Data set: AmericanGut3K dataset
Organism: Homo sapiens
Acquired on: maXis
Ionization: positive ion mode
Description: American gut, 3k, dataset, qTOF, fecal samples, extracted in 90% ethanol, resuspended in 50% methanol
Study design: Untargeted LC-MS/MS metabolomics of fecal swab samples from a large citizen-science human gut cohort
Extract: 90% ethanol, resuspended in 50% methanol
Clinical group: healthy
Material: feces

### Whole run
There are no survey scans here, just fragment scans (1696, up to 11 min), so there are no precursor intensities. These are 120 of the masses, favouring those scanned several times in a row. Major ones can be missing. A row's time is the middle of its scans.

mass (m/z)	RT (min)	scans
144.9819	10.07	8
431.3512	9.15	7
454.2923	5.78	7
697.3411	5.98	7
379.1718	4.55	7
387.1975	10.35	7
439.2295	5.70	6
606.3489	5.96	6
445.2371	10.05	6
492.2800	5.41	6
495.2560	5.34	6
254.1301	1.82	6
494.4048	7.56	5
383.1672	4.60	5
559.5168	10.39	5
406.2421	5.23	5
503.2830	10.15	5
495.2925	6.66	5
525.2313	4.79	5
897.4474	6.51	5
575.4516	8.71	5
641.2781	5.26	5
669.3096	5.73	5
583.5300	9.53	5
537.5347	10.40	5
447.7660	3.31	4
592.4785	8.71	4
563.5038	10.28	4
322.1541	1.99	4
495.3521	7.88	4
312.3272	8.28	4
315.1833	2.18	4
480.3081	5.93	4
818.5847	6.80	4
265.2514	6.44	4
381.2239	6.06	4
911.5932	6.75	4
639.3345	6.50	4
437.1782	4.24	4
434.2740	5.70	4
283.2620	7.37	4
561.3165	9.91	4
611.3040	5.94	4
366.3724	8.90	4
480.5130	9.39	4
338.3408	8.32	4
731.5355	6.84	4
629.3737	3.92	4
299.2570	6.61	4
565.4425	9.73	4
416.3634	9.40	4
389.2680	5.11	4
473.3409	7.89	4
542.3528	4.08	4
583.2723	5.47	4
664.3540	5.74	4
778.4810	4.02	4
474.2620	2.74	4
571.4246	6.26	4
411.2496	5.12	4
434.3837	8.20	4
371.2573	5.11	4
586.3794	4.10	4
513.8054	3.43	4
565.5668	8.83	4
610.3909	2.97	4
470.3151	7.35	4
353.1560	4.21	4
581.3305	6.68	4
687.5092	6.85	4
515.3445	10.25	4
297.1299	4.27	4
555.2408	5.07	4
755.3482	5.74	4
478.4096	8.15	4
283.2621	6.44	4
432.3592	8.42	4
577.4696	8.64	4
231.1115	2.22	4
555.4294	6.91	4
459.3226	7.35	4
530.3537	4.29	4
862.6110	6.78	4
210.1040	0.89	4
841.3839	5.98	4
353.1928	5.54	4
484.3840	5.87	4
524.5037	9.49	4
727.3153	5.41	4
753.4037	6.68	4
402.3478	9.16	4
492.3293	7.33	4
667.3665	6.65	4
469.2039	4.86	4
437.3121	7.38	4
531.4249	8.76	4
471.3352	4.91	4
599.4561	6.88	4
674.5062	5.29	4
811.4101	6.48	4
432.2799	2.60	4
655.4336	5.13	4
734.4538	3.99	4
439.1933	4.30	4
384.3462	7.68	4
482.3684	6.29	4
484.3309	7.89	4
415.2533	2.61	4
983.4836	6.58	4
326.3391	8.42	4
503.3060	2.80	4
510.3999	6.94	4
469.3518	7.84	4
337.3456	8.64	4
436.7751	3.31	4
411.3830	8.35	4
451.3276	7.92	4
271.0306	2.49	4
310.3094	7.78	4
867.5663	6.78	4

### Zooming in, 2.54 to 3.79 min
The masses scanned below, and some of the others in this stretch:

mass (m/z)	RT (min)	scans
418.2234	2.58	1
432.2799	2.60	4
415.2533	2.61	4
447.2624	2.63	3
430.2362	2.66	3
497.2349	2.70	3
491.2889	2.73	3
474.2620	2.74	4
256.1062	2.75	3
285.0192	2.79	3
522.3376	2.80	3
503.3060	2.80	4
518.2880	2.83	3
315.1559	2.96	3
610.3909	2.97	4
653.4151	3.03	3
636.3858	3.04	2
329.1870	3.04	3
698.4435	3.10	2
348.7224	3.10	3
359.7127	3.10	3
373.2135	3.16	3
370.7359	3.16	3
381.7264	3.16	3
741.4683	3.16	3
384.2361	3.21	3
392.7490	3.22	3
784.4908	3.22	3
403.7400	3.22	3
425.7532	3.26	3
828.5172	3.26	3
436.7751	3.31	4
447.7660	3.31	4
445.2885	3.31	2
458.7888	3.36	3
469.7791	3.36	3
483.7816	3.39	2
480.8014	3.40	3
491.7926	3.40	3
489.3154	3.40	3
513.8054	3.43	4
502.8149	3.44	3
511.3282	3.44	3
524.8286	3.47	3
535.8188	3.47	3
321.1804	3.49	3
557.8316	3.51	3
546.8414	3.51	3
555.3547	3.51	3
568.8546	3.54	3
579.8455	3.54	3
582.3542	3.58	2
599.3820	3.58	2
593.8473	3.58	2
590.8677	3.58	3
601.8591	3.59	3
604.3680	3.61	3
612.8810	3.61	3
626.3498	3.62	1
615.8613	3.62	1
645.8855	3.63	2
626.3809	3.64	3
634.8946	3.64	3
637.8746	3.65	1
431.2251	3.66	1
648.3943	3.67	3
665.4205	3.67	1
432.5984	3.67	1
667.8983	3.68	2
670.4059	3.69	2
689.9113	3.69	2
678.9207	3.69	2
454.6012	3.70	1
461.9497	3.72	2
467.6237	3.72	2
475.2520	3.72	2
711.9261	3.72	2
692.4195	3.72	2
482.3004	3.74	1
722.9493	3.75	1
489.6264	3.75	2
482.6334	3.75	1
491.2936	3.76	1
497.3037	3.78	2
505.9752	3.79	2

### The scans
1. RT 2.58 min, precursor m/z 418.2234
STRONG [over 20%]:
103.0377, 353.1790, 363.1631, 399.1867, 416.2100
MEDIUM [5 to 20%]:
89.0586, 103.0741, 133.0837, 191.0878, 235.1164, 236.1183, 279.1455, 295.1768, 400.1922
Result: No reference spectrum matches. No formula scored well. Small ions: 103.0377 C4H7O3+, 89.0586 C4H9O2+.

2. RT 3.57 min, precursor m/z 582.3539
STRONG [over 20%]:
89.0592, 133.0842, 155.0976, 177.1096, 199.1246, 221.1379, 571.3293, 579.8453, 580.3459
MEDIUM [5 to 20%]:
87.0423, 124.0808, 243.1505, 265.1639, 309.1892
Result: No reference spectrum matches. No formula scored well. Small ions: 89.0592 C4H9O2+.

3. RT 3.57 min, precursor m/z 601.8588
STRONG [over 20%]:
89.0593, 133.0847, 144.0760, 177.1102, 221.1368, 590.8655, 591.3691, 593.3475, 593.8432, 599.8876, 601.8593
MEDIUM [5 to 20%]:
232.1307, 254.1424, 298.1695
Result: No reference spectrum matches. No formula scored well. Small ions: 144.0760 C5H10N3O2+, 89.0593 C4H9O2+.

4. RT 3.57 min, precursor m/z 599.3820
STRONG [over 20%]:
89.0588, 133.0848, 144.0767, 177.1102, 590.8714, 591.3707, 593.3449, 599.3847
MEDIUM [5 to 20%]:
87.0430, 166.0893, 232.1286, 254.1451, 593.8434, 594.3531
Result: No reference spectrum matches. No formula scored well. Small ions: 89.0588 C4H9O2+, 87.0430 C4H7O2+.

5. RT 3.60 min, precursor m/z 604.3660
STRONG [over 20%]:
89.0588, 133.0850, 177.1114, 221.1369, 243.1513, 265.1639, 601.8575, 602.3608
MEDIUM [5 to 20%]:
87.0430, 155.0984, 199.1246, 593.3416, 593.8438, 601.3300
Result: Tentative composition C30H54NO11+. This scan alone may not settle the call.
Peaks:
m/z 87.0430 C4H7O2+
m/z 89.0588 C4H9O2+
m/z 133.0850 C6H13O3+
m/z 221.1369 C10H21O5+
m/z 265.1639 C12H25O6+

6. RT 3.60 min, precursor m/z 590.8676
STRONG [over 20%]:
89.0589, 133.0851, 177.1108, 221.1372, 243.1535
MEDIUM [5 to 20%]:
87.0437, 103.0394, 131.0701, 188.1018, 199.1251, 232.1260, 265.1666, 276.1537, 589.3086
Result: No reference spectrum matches. No formula scored well. Small ions: 103.0394 C4H7O3+, 89.0589 C4H9O2+, 87.0437 C4H7O2+.

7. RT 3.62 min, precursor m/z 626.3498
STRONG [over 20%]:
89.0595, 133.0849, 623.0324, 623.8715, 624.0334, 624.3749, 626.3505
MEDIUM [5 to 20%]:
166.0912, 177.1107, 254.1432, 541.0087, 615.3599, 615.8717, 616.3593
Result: Tentative composition C30H53NNaO11+. This ion alone may not settle the call. Some main peaks are unassigned, so the spectrum may be mixed.

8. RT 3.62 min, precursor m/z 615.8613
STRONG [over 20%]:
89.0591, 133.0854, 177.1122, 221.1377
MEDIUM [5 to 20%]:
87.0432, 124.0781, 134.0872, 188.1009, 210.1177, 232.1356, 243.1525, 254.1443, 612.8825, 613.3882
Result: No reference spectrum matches. No formula scored well. Small ions: 89.0591 C4H9O2+, 87.0432 C4H7O2+.

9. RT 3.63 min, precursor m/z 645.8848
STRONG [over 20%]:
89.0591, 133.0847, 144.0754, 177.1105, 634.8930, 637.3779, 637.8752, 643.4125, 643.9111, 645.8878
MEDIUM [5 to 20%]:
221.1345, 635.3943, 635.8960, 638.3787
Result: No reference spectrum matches. No formula scored well. Small ions: 144.0754 C5H10N3O2+, 89.0591 C4H9O2+.

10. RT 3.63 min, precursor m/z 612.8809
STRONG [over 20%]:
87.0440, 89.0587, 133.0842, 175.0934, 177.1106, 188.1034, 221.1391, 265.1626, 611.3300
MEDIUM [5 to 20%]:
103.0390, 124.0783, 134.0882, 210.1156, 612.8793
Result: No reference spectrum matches. No formula scored well. Small ions: 103.0390 C4H7O3+, 89.0587 C4H9O2+, 87.0440 C4H7O2+.

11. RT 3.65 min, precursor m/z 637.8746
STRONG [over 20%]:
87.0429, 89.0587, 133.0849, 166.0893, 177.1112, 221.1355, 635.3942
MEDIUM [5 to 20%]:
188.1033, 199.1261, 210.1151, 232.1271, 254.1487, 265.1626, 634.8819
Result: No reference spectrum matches. No formula scored well. Small ions: 89.0587 C4H9O2+, 87.0429 C4H7O2+.

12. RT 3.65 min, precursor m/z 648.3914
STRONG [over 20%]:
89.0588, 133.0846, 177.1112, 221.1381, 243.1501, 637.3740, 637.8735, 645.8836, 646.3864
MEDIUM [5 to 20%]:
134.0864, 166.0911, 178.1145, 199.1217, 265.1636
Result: Tentative composition C32H58NO12+. This scan alone may not settle the call.

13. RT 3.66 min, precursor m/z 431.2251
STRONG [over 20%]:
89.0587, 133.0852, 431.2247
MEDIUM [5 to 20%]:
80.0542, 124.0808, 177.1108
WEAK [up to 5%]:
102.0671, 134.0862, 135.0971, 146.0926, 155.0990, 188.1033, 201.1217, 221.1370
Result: Ion C19H36NaO9+, likely [M+Na]+ of C19H36O9; structure open. This ion alone may not settle the call.
Peaks:
m/z 89.0587 C4H9O2+
m/z 133.0852 C6H13O3+
m/z 221.1370 C10H21O5+
m/z 431.2247 precursor

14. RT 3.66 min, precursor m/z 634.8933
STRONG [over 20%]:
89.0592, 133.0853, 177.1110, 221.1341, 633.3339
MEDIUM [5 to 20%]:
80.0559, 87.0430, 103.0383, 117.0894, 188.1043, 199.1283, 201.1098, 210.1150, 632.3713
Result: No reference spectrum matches. No formula scored well. Small ions: 103.0383 C4H7O3+, 89.0592 C4H9O2+, 87.0430 C4H7O2+.

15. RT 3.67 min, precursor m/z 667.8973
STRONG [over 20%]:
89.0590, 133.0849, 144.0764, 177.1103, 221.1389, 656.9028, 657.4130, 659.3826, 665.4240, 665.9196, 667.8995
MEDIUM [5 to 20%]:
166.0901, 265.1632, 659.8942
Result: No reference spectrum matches. No formula scored well. Small ions: 89.0590 C4H9O2+.

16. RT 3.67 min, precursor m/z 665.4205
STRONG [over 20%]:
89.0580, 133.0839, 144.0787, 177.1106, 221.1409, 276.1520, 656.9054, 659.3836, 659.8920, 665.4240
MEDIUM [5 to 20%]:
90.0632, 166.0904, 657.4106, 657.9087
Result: Tentative composition C32H66KO11+. This scan alone may not settle the call. Some main peaks are unassigned, so the spectrum may be mixed.

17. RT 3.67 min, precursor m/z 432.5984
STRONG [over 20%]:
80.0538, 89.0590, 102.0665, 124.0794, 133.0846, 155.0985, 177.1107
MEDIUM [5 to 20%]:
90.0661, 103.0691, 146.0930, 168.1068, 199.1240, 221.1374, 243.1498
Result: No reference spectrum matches. No formula scored well. Small ions: 89.0590 C4H9O2+.

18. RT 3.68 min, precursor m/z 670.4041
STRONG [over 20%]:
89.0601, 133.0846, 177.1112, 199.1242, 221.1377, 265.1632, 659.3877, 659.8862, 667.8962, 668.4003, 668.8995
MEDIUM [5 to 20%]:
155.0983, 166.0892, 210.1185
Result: Tentative composition C31H60NO14+. This scan alone may not settle the call.

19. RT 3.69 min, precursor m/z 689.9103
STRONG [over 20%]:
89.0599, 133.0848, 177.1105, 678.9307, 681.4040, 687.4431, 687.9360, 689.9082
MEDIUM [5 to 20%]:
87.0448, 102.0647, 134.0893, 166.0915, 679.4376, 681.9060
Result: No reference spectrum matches. No formula scored well. Small ions: 89.0599 C4H9O2+, 87.0448 C4H7O2+.

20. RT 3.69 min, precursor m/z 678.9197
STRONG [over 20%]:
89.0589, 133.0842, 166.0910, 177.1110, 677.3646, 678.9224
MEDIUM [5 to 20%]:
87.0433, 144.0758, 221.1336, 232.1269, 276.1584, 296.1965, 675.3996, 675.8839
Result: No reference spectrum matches. No formula scored well. Small ions: 144.0758 C5H10N3O2+, 89.0589 C4H9O2+, 87.0433 C4H7O2+.

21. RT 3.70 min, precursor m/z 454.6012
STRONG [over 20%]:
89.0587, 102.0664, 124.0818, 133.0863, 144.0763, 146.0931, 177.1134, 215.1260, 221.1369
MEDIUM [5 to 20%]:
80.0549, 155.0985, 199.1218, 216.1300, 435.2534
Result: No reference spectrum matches. No formula scored well. Small ions: 133.0863 C6H13O3+, 89.0587 C4H9O2+.

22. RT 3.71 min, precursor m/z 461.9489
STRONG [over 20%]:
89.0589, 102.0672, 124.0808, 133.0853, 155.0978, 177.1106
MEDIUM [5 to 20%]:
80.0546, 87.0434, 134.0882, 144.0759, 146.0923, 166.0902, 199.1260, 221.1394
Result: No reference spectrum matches. No formula scored well. Small ions: 144.0759 C5H10N3O2+, 89.0589 C4H9O2+, 87.0434 C4H7O2+.

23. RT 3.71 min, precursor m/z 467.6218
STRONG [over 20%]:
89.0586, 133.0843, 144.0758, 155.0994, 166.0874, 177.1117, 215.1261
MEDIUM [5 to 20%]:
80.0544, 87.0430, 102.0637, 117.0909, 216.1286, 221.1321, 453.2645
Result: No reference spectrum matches. No formula scored well. Small ions: 144.0758 C5H10N3O2+, 89.0586 C4H9O2+, 87.0430 C4H7O2+.

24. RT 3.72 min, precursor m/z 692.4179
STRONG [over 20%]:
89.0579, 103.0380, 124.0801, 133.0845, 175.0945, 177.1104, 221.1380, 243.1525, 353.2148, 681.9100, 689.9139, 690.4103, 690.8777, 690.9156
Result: Tentative composition C34H62NO13+. This scan alone may not settle the call.

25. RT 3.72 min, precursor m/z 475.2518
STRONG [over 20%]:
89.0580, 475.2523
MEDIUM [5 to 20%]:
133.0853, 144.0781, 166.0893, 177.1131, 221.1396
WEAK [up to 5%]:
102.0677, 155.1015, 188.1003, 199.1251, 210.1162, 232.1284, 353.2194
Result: Tentative composition C21H40NaO10+. This ion alone may not settle the call.

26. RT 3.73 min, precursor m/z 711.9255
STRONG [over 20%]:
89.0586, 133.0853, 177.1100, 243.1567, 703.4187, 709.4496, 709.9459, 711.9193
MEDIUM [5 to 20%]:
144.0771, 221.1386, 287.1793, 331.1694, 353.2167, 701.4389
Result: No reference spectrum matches. No formula scored well. Small ions: 89.0586 C4H9O2+.

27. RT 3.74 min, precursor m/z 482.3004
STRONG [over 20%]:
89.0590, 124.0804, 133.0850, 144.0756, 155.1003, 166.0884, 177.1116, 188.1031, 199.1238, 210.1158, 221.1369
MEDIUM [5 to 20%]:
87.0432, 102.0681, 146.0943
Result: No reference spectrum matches. No formula scored well. Small ions: 144.0756 C5H10N3O2+, 89.0590 C4H9O2+, 87.0432 C4H7O2+.

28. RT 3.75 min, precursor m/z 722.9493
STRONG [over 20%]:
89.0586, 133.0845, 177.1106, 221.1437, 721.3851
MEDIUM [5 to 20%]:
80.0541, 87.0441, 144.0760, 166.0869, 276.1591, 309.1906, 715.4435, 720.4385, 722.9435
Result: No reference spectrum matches. No formula scored well. Small ions: 166.0869 C9H12NO2+, 144.0760 C5H10N3O2+, 89.0586 C4H9O2+, 87.0441 C4H7O2+.

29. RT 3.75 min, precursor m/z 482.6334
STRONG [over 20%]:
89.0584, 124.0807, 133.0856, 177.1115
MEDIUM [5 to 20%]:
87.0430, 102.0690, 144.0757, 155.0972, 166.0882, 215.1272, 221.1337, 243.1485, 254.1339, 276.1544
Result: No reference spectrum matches. No formula scored well. Small ions: 144.0757 C5H10N3O2+, 87.0430 C4H7O2+.

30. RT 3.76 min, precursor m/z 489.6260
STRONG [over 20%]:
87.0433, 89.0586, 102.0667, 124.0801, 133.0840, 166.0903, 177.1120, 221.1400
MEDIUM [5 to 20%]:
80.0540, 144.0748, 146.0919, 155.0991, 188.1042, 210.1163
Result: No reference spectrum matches. No formula scored well. Small ions: 89.0586 C4H9O2+, 87.0433 C4H7O2+.

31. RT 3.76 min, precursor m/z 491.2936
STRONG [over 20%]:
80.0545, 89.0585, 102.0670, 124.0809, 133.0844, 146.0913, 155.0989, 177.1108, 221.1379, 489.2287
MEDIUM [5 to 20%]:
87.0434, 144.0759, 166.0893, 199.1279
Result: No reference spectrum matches. No formula scored well. Small ions: 146.0913 C5H12N3O2+, 144.0759 C5H10N3O2+, 89.0585 C4H9O2+, 87.0434 C4H7O2+.

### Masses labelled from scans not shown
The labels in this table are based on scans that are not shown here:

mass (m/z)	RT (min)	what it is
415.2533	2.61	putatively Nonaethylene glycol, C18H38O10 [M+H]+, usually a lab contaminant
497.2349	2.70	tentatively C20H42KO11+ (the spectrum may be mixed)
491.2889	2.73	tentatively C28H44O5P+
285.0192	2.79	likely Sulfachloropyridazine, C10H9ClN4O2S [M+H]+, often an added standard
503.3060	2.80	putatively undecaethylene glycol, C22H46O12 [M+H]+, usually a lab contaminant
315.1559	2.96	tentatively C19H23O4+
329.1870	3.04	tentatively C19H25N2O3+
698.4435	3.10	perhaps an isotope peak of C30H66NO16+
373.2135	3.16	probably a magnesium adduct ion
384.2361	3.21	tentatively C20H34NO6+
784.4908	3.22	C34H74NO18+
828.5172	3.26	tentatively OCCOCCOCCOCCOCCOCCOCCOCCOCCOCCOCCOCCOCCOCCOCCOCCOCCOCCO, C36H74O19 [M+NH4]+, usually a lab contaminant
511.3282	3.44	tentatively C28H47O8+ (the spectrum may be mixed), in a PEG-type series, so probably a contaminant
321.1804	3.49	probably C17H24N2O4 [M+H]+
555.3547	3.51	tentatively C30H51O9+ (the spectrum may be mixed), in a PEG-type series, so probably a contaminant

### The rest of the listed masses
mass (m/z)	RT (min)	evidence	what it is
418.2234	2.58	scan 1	no label
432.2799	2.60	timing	probably [M+NH4]+ of the molecule that gives 415.2533 (putatively Nonaethylene glycol), usually a lab contaminant
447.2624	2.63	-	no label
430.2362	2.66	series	likely an ethoxylated polymer, in a series 44.026 Da apart in neutral mass
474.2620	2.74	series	likely an ethoxylated polymer, in a series 44.026 Da apart in neutral mass
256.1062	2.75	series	likely an ethoxylated polymer, in a series 44.026 Da apart in neutral mass
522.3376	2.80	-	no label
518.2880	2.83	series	likely an ethoxylated polymer, in a series 44.026 Da apart in neutral mass
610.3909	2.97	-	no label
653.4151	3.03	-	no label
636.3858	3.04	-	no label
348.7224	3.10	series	likely an ethoxylated polymer, in a series 44.026 Da apart in neutral mass
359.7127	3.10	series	likely an ethoxylated polymer, in a series 44.026 Da apart in neutral mass
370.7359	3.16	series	likely an ethoxylated polymer, in a series 44.026 Da apart in neutral mass
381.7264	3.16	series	likely an ethoxylated polymer, in a series 44.026 Da apart in neutral mass
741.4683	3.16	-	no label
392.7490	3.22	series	likely an ethoxylated polymer, in a series 44.026 Da apart in neutral mass
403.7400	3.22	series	likely an ethoxylated polymer, in a series 44.026 Da apart in neutral mass
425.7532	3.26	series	likely an ethoxylated polymer, in a series 44.026 Da apart in neutral mass
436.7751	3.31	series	likely an ethoxylated polymer, in a series 44.026 Da apart in neutral mass
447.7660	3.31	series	likely an ethoxylated polymer, in a series 44.026 Da apart in neutral mass
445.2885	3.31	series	likely an ethoxylated polymer, in a series 44.026 Da apart in neutral mass
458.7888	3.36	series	likely an ethoxylated polymer, in a series 44.026 Da apart in neutral mass
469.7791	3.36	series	likely an ethoxylated polymer, in a series 44.026 Da apart in neutral mass
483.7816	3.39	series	likely an ethoxylated polymer, in a series 44.026 Da apart in neutral mass
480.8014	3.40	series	likely an ethoxylated polymer, in a series 44.026 Da apart in neutral mass
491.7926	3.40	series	likely an ethoxylated polymer, in a series 44.026 Da apart in neutral mass
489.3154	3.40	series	likely an ethoxylated polymer, in a series 44.026 Da apart in neutral mass
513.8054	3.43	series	likely an ethoxylated polymer, in a series 44.026 Da apart in neutral mass
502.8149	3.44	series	likely an ethoxylated polymer, in a series 44.026 Da apart in neutral mass
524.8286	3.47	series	likely an ethoxylated polymer, in a series 44.026 Da apart in neutral mass
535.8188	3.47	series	likely an ethoxylated polymer, in a series 44.026 Da apart in neutral mass
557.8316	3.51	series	likely an ethoxylated polymer, in a series 44.026 Da apart in neutral mass
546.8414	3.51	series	likely an ethoxylated polymer, in a series 44.026 Da apart in neutral mass
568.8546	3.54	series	likely an ethoxylated polymer, in a series 44.026 Da apart in neutral mass
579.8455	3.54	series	likely an ethoxylated polymer, in a series 44.026 Da apart in neutral mass
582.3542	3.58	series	likely an ethoxylated polymer, in a series 44.026 Da apart in neutral mass
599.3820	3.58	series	likely an ethoxylated polymer, in a series 44.026 Da apart in neutral mass
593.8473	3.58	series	likely an ethoxylated polymer, in a series 44.026 Da apart in neutral mass
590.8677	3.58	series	likely an ethoxylated polymer, in a series 44.026 Da apart in neutral mass
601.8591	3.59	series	likely an ethoxylated polymer, in a series 44.026 Da apart in neutral mass
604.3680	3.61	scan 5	tentatively C30H54NO11+, in a PEG-type series, so probably a contaminant
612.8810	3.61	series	likely an ethoxylated polymer, in a series 44.026 Da apart in neutral mass
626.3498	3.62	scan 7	tentatively C30H53NNaO11+ (the spectrum may be mixed)
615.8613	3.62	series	likely an ethoxylated polymer, in a series 44.026 Da apart in neutral mass
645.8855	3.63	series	likely an ethoxylated polymer, in a series 44.026 Da apart in neutral mass
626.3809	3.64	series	likely an ethoxylated polymer, in a series 44.026 Da apart in neutral mass
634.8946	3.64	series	likely an ethoxylated polymer, in a series 44.026 Da apart in neutral mass
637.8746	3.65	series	likely an ethoxylated polymer, in a series 44.026 Da apart in neutral mass
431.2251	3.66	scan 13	probably C19H36O9 [M+Na]+
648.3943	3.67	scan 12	tentatively C32H58NO12+, in a PEG-type series, so probably a contaminant
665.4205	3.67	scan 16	tentatively C32H66KO11+ (the spectrum may be mixed)
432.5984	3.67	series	likely an ethoxylated polymer, in a series 44.026 Da apart in neutral mass
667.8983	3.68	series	likely an ethoxylated polymer, in a series 44.026 Da apart in neutral mass
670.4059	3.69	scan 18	tentatively C31H60NO14+, in a PEG-type series, so probably a contaminant
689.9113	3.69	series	likely an ethoxylated polymer, in a series 44.026 Da apart in neutral mass
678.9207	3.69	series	likely an ethoxylated polymer, in a series 44.026 Da apart in neutral mass
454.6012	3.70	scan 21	no label
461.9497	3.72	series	likely an ethoxylated polymer, in a series 44.026 Da apart in neutral mass
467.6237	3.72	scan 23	no label
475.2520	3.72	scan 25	tentatively C21H40NaO10+
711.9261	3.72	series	likely an ethoxylated polymer, in a series 44.026 Da apart in neutral mass
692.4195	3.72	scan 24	tentatively C34H62NO13+, in a PEG-type series, so probably a contaminant
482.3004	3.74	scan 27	no label
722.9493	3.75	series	likely an ethoxylated polymer, in a series 44.026 Da apart in neutral mass
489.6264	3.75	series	likely an ethoxylated polymer, in a series 44.026 Da apart in neutral mass
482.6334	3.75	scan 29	no label
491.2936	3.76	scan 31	no label
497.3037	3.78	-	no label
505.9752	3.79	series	likely an ethoxylated polymer, in a series 44.026 Da apart in neutral mass

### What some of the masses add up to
- At 2.61 min, 2 masses probably come from one molecule, putatively Nonaethylene glycol (C18H38O10), usually a lab contaminant: 415.2533 [M+H]+ and 432.2799 [M+NH4]+.